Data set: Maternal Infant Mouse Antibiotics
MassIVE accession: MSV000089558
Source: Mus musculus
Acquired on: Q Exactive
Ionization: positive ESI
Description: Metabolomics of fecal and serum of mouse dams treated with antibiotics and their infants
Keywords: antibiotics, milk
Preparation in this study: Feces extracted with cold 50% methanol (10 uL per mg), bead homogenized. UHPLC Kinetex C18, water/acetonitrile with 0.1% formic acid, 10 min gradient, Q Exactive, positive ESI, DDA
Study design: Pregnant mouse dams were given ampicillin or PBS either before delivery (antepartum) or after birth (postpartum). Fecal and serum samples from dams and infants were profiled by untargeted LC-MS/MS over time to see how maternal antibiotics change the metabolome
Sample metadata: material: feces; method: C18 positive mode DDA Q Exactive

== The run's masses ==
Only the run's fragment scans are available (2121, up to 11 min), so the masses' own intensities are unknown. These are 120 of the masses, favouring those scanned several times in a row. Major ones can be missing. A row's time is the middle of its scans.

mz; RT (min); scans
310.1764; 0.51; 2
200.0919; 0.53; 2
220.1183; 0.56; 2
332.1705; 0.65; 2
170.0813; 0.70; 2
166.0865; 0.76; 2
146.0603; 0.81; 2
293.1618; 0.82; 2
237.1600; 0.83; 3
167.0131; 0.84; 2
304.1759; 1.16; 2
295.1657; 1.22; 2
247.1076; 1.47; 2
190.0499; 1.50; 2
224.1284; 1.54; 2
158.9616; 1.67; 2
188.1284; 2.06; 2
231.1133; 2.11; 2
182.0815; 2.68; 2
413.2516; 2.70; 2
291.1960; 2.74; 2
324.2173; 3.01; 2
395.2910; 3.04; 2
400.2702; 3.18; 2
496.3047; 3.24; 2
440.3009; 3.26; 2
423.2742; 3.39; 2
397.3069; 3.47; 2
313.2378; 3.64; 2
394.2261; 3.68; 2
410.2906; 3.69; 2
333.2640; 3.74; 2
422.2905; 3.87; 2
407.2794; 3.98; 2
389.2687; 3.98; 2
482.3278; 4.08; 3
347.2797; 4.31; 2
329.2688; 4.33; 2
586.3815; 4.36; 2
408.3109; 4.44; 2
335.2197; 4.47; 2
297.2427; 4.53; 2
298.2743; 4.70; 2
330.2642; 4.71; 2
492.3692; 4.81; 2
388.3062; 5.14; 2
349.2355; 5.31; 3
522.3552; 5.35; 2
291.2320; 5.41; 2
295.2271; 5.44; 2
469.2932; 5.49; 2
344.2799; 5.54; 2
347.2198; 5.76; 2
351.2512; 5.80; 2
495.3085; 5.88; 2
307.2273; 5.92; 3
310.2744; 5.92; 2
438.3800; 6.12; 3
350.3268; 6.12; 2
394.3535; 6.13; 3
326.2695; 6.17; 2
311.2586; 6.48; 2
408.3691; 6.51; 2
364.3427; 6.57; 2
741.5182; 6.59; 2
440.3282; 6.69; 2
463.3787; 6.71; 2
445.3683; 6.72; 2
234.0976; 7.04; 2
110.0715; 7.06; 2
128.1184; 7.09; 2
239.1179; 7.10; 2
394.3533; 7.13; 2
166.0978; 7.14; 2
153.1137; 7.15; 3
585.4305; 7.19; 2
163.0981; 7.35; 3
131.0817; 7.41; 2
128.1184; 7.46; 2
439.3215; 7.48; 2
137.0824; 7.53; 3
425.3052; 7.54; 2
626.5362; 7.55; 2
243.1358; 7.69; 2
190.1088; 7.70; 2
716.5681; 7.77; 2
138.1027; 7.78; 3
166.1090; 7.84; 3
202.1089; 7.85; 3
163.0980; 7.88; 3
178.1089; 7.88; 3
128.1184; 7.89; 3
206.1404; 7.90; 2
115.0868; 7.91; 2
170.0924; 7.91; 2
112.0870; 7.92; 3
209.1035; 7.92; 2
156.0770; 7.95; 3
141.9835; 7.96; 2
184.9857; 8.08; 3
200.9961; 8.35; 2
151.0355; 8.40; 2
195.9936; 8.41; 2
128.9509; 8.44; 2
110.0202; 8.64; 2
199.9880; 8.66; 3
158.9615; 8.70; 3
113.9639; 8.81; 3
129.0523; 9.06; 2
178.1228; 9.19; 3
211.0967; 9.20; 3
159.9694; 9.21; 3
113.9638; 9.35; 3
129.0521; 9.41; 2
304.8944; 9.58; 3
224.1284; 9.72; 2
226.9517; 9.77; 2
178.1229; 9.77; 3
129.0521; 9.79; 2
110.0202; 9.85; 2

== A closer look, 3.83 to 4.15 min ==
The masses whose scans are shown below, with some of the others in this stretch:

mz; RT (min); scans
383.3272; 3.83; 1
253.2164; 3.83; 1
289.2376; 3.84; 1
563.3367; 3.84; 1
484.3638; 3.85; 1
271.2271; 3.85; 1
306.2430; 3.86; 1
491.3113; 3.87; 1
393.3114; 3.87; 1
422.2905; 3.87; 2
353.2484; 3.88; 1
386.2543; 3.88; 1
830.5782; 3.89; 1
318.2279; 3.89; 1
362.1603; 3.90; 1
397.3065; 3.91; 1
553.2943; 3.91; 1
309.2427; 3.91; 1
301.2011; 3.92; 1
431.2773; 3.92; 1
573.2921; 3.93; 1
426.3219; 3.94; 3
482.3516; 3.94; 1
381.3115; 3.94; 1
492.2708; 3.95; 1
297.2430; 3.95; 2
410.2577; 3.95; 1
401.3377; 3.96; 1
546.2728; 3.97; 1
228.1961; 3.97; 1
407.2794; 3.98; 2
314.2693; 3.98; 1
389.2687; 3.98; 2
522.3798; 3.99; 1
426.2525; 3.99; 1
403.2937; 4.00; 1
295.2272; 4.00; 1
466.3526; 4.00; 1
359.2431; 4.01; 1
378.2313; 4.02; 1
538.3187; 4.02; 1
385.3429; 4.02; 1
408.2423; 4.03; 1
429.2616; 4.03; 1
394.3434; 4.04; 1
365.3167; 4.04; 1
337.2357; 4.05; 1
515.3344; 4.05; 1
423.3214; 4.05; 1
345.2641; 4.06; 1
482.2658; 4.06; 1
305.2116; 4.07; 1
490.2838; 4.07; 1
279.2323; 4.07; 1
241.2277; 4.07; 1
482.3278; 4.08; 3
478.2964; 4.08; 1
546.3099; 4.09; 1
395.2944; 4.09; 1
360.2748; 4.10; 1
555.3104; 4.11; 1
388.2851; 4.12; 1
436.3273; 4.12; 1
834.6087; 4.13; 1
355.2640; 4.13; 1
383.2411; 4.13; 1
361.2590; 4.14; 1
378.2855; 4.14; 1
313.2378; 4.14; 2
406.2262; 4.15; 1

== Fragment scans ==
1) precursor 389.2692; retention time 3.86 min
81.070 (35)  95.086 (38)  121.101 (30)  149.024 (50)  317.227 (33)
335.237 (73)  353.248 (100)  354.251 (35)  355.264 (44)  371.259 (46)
Composition C24H37O4+; not identified further. Confidence 1.00. Class: Steroids and steroid derivatives.
Peak assignments: m/z 81.070 C6H9+; m/z 95.086 C7H11+; m/z 149.024 C8H5O3+; m/z 317.227 C24H29+; m/z 335.237 C24H31O+ (loss of 3 H2O); m/z 353.248 C24H33O2+ (loss of 2 H2O); m/z 371.259 C24H35O3+ (loss of H2O)

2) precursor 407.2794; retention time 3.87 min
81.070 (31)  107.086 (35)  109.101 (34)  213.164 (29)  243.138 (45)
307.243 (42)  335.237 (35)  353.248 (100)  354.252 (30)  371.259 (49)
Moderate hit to 3-alpha-7-beta-12-keto, C12CC(=O)C3(C)C(C(C)CCC(=O)O)CCC3C1C(O)CC1CC(O)CCC12C; C24H38O5 as [M+H]+. The formula is firmer than the structure.
Peak assignments: m/z 81.070 C6H9+; m/z 107.086 C8H11+; m/z 109.101 C8H13+; m/z 213.164 C16H21+; m/z 307.243 C23H31+; m/z 335.237 C24H31O+; m/z 353.248 C24H33O2+ (loss of 3 H2O); m/z 371.259 C24H35O3+ (loss of 2 H2O)

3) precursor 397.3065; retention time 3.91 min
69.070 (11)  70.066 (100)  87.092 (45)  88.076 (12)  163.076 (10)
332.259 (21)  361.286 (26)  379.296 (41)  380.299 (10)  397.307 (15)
Tentative composition C22H41N2O4+. Confidence 0.73.
Peak assignments: m/z 69.070 C5H9+; m/z 70.066 C4H8N+; m/z 87.092 C4H11N2+; m/z 88.076 C4H10NO+; m/z 163.076 C10H11O2+; m/z 332.259 C21H34NO2+; m/z 361.286 C22H37N2O2+ (loss of 2 H2O); m/z 379.296 C22H39N2O3+ (loss of H2O); m/z 397.307 C22H41N2O4+ precursor

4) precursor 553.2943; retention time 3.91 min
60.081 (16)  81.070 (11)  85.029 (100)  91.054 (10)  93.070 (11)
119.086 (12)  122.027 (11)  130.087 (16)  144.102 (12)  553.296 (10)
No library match. Ranked ion formulas (unconfirmed): C28H45N2O7S+ 0.55. Under C28H45N2O7S+: fragments: 144.102 C7H14NO2+, 130.087 C6H12NO2+, 122.027 C3H8NO2S+, 119.086 C9H11+, 93.070 C7H9+, 91.054 C7H7+, 85.029 C4H5O2+, 81.070 C6H9+, 60.081 C3H10N+.

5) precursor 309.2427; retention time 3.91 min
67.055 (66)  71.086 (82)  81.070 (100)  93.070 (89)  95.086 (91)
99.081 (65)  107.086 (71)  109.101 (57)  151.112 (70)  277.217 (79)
Level 3: related to FA 18:3;O, with +CH2 (+14.0157 Da). Ion C19H33O3+, neutral C19H32O3. Most simply one more CH2 (methylated form or homolog), position undetermined. The formula is firmer than the structure.
Peak assignments: m/z 67.055 C5H7+; m/z 71.086 C5H11+; m/z 81.070 C6H9+; m/z 93.070 C7H9+; m/z 95.086 C7H11+; m/z 99.081 C6H11O+; m/z 107.086 C8H11+; m/z 109.101 C8H13+; m/z 151.112 C10H15O+; m/z 277.217 C18H29O2+ (loss of CH4O)

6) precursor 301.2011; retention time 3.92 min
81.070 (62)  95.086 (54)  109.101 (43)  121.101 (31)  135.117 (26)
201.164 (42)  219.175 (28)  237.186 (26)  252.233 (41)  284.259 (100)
C16H29O5+; most likely C16H28O5 as [M+H]+. No structure assigned. Confidence 0.93.
Peak assignments: m/z 81.070 C6H9+; m/z 95.086 C7H11+; m/z 109.101 C8H13+; m/z 201.164 C15H21+; m/z 219.175 C15H23O+; m/z 237.186 C15H25O2+ (loss of CH2O2 + H2O)

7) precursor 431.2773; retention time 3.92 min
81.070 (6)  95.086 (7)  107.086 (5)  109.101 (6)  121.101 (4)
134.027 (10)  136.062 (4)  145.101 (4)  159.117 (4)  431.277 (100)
C24H40NaO5+; most likely C24H40O5 as [M+Na]+. No structure assigned. Confidence 0.93.
Peak assignments: m/z 81.070 C6H9+; m/z 95.086 C7H11+; m/z 107.086 C8H11+; m/z 109.101 C8H13+; m/z 145.101 C11H13+; m/z 159.117 C12H15+; m/z 431.277 C24H40NaO5+ precursor

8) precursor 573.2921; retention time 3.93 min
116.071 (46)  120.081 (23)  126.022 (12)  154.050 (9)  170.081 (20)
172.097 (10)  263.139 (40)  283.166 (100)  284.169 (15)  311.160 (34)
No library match. Ranked ion formulas (unconfirmed): C29H41N4O8+ 0.20. Low-mass fragments fit 172.097 C8H14NO3+, 170.081 C8H12NO3+, 154.050 C7H8NO3+, 120.081 C8H10N+, 116.071 C5H10NO2+.

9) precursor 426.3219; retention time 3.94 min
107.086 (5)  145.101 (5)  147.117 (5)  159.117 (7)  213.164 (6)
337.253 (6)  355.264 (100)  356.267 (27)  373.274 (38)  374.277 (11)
Appears at about the same time as scan 7, and together they fit one molecule, C24H40O5, as [M+Na]+ there and [M+NH4]+ here. [M+NH4]+, C24H40O5, CC(CCC(=O)O)C1CCC2C3C(O)CC4CC(O)CCC4(C)C3CC(O)C12C, cholic acid [level 2]. Belongs to Lipids and lipid-like molecules / Steroids and steroid derivatives.
Peak assignments: m/z 107.086 C8H11+; m/z 145.101 C11H13+; m/z 147.117 C11H15+; m/z 159.117 C12H15+; m/z 213.164 C16H21+; m/z 337.253 C24H33O+; m/z 355.264 C24H35O2+; m/z 373.274 C24H37O3+ (loss of 2 H2O + NH3)

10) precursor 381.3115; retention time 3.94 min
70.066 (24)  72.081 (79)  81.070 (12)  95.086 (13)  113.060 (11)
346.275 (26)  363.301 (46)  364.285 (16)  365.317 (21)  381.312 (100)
C22H41N2O3+; most likely C22H40N2O3 as [M+H]+. No structure assigned. Confidence 0.86.
Peak assignments: m/z 70.066 C4H8N+; m/z 72.081 C4H10N+; m/z 81.070 C6H9+; m/z 95.086 C7H11+; m/z 113.060 C6H9O2+; m/z 346.275 C22H36NO2+ (loss of H2O + NH3); m/z 363.301 C22H39N2O2+ (loss of H2O); m/z 364.285 C22H38NO3+ (loss of NH3); m/z 381.312 C22H41N2O3+ precursor
Structure candidates for C22H40N2O3 [M+H]+, most likely first: CCCCCC(O)C=CC1CCC(=O)C1CCCCC(=O)NCCCCN (in silico): 0.10; other: 0.90

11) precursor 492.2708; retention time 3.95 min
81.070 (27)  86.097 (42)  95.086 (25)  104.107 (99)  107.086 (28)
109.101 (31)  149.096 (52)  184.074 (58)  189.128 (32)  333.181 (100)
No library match. Ranked ion formulas (unconfirmed): C25H38N3O7+ 0.50. Low-mass fragments fit 149.096 C10H13O+, 109.101 C8H13+, 107.086 C8H11+, 104.107 C5H14NO+, 95.086 C7H11+, 86.097 C5H12N+, 81.070 C6H9+.

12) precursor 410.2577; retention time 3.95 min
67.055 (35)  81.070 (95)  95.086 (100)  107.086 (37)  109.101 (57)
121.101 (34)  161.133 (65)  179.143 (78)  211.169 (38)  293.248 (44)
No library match. Ranked ion formulas (unconfirmed): C19H40NO6S+ 0.41. Low-mass fragments fit 161.133 C12H17+, 109.101 C8H13+, 107.086 C8H11+, 95.086 C7H11+, 81.070 C6H9+, 67.055 C5H7+.

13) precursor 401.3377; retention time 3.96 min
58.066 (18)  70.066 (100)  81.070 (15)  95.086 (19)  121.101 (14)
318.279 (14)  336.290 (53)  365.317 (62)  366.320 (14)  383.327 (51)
C22H45N2O4+; most likely C22H44N2O4 as [M+H]+. No structure assigned. Confidence 0.95.
Peak assignments: m/z 58.066 C3H8N+; m/z 70.066 C4H8N+; m/z 81.070 C6H9+; m/z 95.086 C7H11+; m/z 318.279 C21H36NO+; m/z 336.290 C21H38NO2+; m/z 365.317 C22H41N2O2+ (loss of 2 H2O); m/z 383.327 C22H43N2O3+ (loss of H2O)

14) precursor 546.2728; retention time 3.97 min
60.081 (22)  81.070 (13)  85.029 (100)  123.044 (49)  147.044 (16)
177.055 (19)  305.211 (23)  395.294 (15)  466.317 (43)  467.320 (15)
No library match. Ranked ion formulas (unconfirmed): C26H44NO9S+ 0.19. Losses from the precursor: SO3 to 466.317. Low-mass fragments fit 123.044 C7H7O2+, 85.029 C4H5O2+, 81.070 C6H9+, 60.081 C3H10N+.

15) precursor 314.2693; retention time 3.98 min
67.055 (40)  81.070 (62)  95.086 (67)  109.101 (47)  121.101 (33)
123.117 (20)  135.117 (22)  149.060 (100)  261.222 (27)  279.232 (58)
C18H36NO3+; most likely C18H32O3 as [M+NH4]+. No structure assigned. Confidence 0.94.
Peak assignments: m/z 67.055 C5H7+; m/z 81.070 C6H9+; m/z 95.086 C7H11+; m/z 109.101 C8H13+; m/z 123.117 C9H15+; m/z 261.222 C18H29O+ (loss of 2 H2O + NH3); m/z 279.232 C18H31O2+ (loss of H2O + NH3)

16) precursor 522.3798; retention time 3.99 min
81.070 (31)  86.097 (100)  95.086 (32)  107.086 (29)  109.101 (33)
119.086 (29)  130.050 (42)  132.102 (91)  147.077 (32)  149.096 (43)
C30H52NO6+; most likely C30H51NO6 as [M+H]+. No structure assigned. Confidence 0.89.
Peak assignments: m/z 81.070 C6H9+; m/z 86.097 C5H12N+; m/z 95.086 C7H11+; m/z 107.086 C8H11+; m/z 109.101 C8H13+; m/z 119.086 C9H11+; m/z 130.050 C5H8NO3+; m/z 132.102 C6H14NO2+; m/z 149.096 C10H13O+

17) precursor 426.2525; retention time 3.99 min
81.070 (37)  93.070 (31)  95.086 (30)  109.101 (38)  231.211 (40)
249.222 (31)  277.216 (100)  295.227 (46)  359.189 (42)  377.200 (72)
C19H40NO7S+; most likely C19H36O7S as [M+NH4]+. No structure assigned. Confidence 0.76.
Peak assignments: m/z 81.070 C6H9+; m/z 93.070 C7H9+; m/z 95.086 C7H11+; m/z 109.101 C8H13+; m/z 231.211 C17H27+; m/z 249.222 C17H29O+; m/z 277.216 C18H29O2+; m/z 295.227 C18H31O3+; m/z 359.189 C18H31O5S+; m/z 377.200 C18H33O6S+

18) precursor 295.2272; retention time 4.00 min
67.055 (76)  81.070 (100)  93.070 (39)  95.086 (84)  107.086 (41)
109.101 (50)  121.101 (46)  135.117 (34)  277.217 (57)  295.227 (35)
Composition C18H31O3+; not identified further. Confidence 1.00.
Peak assignments: m/z 67.055 C5H7+; m/z 81.070 C6H9+; m/z 93.070 C7H9+; m/z 95.086 C7H11+; m/z 107.086 C8H11+; m/z 109.101 C8H13+; m/z 277.217 C18H29O2+ (loss of H2O); m/z 295.227 C18H31O3+ precursor

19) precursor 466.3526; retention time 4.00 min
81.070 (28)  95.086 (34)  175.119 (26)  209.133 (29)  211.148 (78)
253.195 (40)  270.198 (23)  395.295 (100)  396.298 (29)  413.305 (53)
Composition C27H48NO5+; not identified further. Confidence 1.00. Class: Steroids and steroid derivatives.
Peak assignments: m/z 81.070 C6H9+; m/z 95.086 C7H11+; m/z 209.133 C16H17+; m/z 211.148 C16H19+; m/z 253.195 C19H25+; m/z 395.295 C27H39O2+; m/z 413.305 C27H41O3+ (loss of 2 H2O + NH3)

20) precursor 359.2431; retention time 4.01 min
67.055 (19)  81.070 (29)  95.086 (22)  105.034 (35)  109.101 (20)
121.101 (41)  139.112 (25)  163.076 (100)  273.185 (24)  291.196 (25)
Formula C19H34O6 ([M+H]+), rings plus double bonds: 3. No structure assigned.
Peak assignments: m/z 67.055 C5H7+; m/z 81.070 C6H9+; m/z 95.086 C7H11+; m/z 105.034 C7H5O+; m/z 109.101 C8H13+; m/z 139.112 C9H15O+; m/z 163.076 C10H11O2+; m/z 273.185 C18H25O2+; m/z 291.196 C18H27O3+

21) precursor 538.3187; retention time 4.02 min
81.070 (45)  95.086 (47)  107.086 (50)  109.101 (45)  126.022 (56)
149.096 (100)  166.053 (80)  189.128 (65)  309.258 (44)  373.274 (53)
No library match. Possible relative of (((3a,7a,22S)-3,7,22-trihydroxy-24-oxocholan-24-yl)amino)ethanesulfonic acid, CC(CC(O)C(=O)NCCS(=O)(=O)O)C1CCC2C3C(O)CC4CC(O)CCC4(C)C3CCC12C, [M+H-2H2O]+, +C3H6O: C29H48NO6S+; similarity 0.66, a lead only. Ranked ion formulas (unconfirmed): C29H48NO6S+ 0.31. Low-mass fragments fit 149.096 C10H13O+, 109.101 C8H13+, 107.086 C8H11+, 95.086 C7H11+, 81.070 C6H9+.

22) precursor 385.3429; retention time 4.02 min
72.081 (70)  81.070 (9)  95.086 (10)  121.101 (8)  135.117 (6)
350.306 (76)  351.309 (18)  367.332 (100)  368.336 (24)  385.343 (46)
C22H45N2O3+; most likely C22H44N2O3 as [M+H]+. No structure assigned. Confidence 0.98.
Peak assignments: m/z 72.081 C4H10N+; m/z 81.070 C6H9+; m/z 95.086 C7H11+; m/z 350.306 C22H40NO2+ (loss of H2O + NH3); m/z 367.332 C22H43N2O2+ (loss of H2O); m/z 385.343 C22H45N2O3+ precursor

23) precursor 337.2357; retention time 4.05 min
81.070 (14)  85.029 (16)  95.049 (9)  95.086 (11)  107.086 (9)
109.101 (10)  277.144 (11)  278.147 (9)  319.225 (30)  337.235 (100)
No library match. Formula: undetermined. Losses from the precursor: H2O to 319.225. Low-mass fragments fit 109.101 C8H13+, 107.086 C8H11+, 95.086 C7H11+, 95.049 C6H7O+, 85.029 C4H5O2+, 81.070 C6H9+.

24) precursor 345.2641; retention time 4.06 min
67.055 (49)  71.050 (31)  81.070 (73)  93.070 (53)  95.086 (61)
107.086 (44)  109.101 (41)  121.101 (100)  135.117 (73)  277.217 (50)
Tentatively the lipid FA 18:1;O3 methyl ester (C19H36O5, [M+H]+). Confidence 0.52.
Peak assignments: m/z 67.055 C5H7+; m/z 71.050 C4H7O+; m/z 81.070 C6H9+; m/z 93.070 C7H9+; m/z 95.086 C7H11+; m/z 107.086 C8H11+; m/z 109.101 C8H13+; m/z 277.217 C18H29O2+

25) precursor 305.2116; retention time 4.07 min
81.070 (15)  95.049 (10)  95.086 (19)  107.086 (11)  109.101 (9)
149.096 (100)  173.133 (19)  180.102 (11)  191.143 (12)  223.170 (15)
Composition C19H29O3+; not identified further. Confidence 0.99.
Peak assignments: m/z 81.070 C6H9+; m/z 95.049 C6H7O+; m/z 95.086 C7H11+; m/z 107.086 C8H11+; m/z 109.101 C8H13+; m/z 149.096 C10H13O+; m/z 173.133 C13H17+; m/z 191.143 C13H19O+; m/z 223.170 C14H23O2+ (loss of C5H6O)

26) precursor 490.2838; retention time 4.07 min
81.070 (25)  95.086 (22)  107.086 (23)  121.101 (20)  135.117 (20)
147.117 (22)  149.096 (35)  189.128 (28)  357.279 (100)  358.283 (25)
Tentative composition C24H44NO7S+. Confidence 0.80.
Peak assignments: m/z 81.070 C6H9+; m/z 95.086 C7H11+; m/z 107.086 C8H11+; m/z 147.117 C11H15+; m/z 149.096 C10H13O+; m/z 189.128 C13H17O+

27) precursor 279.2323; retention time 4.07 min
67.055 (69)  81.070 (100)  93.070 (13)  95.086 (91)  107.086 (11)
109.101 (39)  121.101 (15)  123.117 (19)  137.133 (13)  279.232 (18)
Composition C18H31O2+; not identified further. Confidence 1.00. Class: Fatty Acyls.
Peak assignments: m/z 67.055 C5H7+; m/z 81.070 C6H9+; m/z 93.070 C7H9+; m/z 95.086 C7H11+; m/z 107.086 C8H11+; m/z 109.101 C8H13+; m/z 123.117 C9H15+; m/z 137.133 C10H17+; m/z 279.232 C18H31O2+ precursor

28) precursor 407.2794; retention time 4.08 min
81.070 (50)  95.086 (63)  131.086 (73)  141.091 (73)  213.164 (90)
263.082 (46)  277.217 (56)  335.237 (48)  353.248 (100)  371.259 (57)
C24H39O5+; most likely C24H38O5 as [M+H]+. No structure assigned. Confidence 0.91.
Peak assignments: m/z 81.070 C6H9+; m/z 95.086 C7H11+; m/z 131.086 C10H11+; m/z 141.091 C8H13O2+; m/z 213.164 C16H21+; m/z 277.217 C18H29O2+; m/z 335.237 C24H31O+; m/z 353.248 C24H33O2+ (loss of 3 H2O); m/z 371.259 C24H35O3+ (loss of 2 H2O)
Structure candidates for C24H38O5 [M+H]+, most likely first: CC(CCC(=O)O)C1CCC2C3C(=O)C(O)C4CC(O)CCC4(C)C3CCC12C: 0.06; C=CCCC=CC=CCCCCCCC1CCC(C2CCC(CC(=O)O)OO2)O1: 0.05; other: 0.89

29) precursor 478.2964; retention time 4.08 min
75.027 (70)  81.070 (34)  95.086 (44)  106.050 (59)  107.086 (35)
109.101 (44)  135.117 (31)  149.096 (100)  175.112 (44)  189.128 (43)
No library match. Formula: undetermined. Low-mass fragments fit 149.096 C10H13O+, 109.101 C8H13+, 107.086 C8H11+, 106.050 C3H8NO3+, 95.086 C7H11+, 81.070 C6H9+.

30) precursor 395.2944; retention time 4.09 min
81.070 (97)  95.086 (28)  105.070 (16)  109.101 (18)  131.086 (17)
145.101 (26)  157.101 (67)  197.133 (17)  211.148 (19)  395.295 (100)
Composition C27H39O2+; not identified further. Confidence 1.00.
Peak assignments: m/z 81.070 C6H9+; m/z 95.086 C7H11+; m/z 105.070 C8H9+; m/z 109.101 C8H13+; m/z 131.086 C10H11+; m/z 145.101 C11H13+; m/z 157.101 C12H13+; m/z 197.133 C15H17+; m/z 211.148 C16H19+; m/z 395.295 C27H39O2+ precursor

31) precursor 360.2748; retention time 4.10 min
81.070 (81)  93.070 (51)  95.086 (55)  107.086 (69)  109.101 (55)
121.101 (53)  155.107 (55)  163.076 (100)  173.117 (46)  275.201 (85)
Composition C19H38NO5+; not identified further. Confidence 0.94.
Peak assignments: m/z 81.070 C6H9+; m/z 93.070 C7H9+; m/z 95.086 C7H11+; m/z 107.086 C8H11+; m/z 109.101 C8H13+; m/z 155.107 C9H15O2+; m/z 163.076 C10H11O2+; m/z 173.117 C9H17O3+; m/z 275.201 C18H27O2+

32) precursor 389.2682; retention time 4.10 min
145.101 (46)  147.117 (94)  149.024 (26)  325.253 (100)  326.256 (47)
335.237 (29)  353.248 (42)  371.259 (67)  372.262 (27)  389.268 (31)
This mass peaks at the same time as that of scan 2, and together they fit one molecule, C24H38O5, as [M+H]+ there and [M+H-H2O]+ here. So this ion is probably C24H37O4+.
Peak assignments: m/z 145.101 C11H13+; m/z 147.117 C11H15+; m/z 149.024 C8H5O3+; m/z 325.253 C23H33O+ (loss of CH2O2 + H2O); m/z 335.237 C24H31O+ (loss of 3 H2O); m/z 353.248 C24H33O2+ (loss of 2 H2O); m/z 371.259 C24H35O3+ (loss of H2O); m/z 389.268 C24H37O4+ precursor

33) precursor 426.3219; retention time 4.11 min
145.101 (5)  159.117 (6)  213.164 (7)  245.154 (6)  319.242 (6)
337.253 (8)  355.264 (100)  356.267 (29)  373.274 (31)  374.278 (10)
Appears at about the same time as scan 7, and the two masses fit one molecule, C24H40O5, as [M+Na]+ there and [M+NH4]+ here. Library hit: cholic acid; C24H40O5; [M+NH4]+; CC(CCC(=O)O)C1CCC2C3C(O)CC4CC(O)CCC4(C)C3CC(O)C12C. Compound class: Lipids and lipid-like molecules / Steroids and steroid derivatives.
Peak assignments: m/z 145.101 C11H13+; m/z 159.117 C12H15+; m/z 213.164 C16H21+; m/z 337.253 C24H33O+; m/z 355.264 C24H35O2+; m/z 373.274 C24H37O3+ (loss of 2 H2O + NH3)

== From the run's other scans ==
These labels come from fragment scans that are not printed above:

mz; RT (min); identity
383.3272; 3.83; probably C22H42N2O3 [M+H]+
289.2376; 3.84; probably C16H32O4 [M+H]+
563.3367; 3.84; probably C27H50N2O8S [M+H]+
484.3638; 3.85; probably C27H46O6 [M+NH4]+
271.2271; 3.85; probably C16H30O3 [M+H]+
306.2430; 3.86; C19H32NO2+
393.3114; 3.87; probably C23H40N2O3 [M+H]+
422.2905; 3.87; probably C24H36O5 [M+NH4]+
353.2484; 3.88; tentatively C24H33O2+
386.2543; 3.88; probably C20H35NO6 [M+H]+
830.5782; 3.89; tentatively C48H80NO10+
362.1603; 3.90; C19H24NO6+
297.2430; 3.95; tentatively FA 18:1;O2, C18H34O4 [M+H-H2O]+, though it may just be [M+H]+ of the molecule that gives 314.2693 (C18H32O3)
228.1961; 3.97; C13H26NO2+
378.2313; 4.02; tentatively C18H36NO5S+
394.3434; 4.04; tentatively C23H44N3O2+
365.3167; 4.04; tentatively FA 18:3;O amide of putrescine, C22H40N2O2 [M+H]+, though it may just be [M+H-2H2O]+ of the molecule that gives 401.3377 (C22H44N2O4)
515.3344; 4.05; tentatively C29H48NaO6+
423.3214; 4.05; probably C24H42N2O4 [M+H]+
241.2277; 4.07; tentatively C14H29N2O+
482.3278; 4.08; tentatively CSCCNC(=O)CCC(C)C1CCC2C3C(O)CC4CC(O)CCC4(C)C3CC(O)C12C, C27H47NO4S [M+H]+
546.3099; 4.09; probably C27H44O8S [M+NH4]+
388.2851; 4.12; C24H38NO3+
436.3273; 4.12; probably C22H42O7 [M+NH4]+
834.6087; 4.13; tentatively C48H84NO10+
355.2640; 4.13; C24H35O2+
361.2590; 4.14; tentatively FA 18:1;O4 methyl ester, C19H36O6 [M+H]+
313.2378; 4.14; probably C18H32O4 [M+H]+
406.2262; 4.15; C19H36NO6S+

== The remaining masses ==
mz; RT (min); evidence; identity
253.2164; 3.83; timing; probably [M+H-2H2O]+ of the molecule that gives 289.2376 (C16H32O4)
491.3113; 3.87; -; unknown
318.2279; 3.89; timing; probably [M+NH4]+ of the molecule that gives 301.2011 (C16H28O5)
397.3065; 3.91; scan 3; tentatively C22H41N2O4+
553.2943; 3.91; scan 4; unknown
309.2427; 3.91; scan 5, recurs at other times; C19H33O3+ (perhaps background, or a peak's tail)
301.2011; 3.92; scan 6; probably C16H28O5 [M+H]+
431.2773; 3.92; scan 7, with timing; probably [M+Na]+ of the molecule that gives 426.3219 (putatively cholic acid)
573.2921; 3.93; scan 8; unknown
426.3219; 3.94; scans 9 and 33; putatively cholic acid, C24H40O5 [M+NH4]+
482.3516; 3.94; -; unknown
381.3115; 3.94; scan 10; probably C22H40N2O3 [M+H]+
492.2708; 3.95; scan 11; unknown
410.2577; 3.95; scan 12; unknown
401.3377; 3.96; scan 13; probably C22H44N2O4 [M+H]+
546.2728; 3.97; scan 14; unknown
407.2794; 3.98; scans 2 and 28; tentatively 3-alpha-7-beta-12-keto or an isomer, C24H38O5 [M+H]+
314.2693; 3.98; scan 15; probably C18H32O3 [M+NH4]+
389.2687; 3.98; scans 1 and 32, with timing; probably [M+H-H2O]+ of the molecule that gives 407.2794 (tentatively 3-alpha-7-beta-12-keto or an isomer)
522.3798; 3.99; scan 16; probably C30H51NO6 [M+H]+
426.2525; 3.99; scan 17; probably C19H36O7S [M+NH4]+
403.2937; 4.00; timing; probably [M+Na]+ of the molecule that gives 381.3115 (C22H40N2O3)
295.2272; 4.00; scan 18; C18H31O3+
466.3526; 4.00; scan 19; C27H48NO5+
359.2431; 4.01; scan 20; probably C19H34O6 [M+H]+
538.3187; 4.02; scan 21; unknown
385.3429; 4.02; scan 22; probably C22H44N2O3 [M+H]+
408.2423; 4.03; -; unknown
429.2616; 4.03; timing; probably [M+Na]+ of the molecule that gives 407.2794 (tentatively 3-alpha-7-beta-12-keto or an isomer)
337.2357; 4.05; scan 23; unknown
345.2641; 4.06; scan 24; tentatively FA 18:1;O3 methyl ester, C19H36O5 [M+H]+
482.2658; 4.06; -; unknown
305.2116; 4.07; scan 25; C19H29O3+
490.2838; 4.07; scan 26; tentatively C24H44NO7S+
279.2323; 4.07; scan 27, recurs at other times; C18H31O2+ (perhaps background, or a peak's tail)
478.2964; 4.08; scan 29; unknown
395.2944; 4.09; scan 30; C27H39O2+
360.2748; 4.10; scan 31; C19H38NO5+
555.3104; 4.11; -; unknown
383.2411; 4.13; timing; probably [M+Na]+ of the molecule that gives 361.2590 (tentatively FA 18:1;O4 methyl ester)
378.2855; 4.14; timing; probably [M+NH4]+ of the molecule that gives 361.2590 (tentatively FA 18:1;O4 methyl ester)

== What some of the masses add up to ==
- At 3.84 min, 2 masses probably come from one molecule, C16H32O4: 289.2376 [M+H]+ and 253.2164 [M+H-2H2O]+.
- At 3.92 min, 2 masses probably come from one molecule, C16H28O5: 301.2011 [M+H]+ and 318.2279 [M+NH4]+.
- At 3.94 min, 2 masses probably come from one molecule, putatively cholic acid (C24H40O5): 426.3219 [M+NH4]+ and 431.2773 [M+Na]+.
- At 3.94 min, 2 masses probably come from one molecule, C22H40N2O3: 381.3115 [M+H]+ and 403.2937 [M+Na]+.
- At 3.98 min, 3 masses probably come from one molecule, tentatively 3-alpha-7-beta-12-keto or an isomer (C24H38O5): 407.2794 [M+H]+, 429.2616 [M+Na]+ and 389.2687 [M+H-H2O]+.
- At 4.14 min, 3 masses probably come from one molecule, tentatively FA 18:1;O4 methyl ester (C19H36O6): 361.2590 [M+H]+, 383.2411 [M+Na]+ and 378.2855 [M+NH4]+.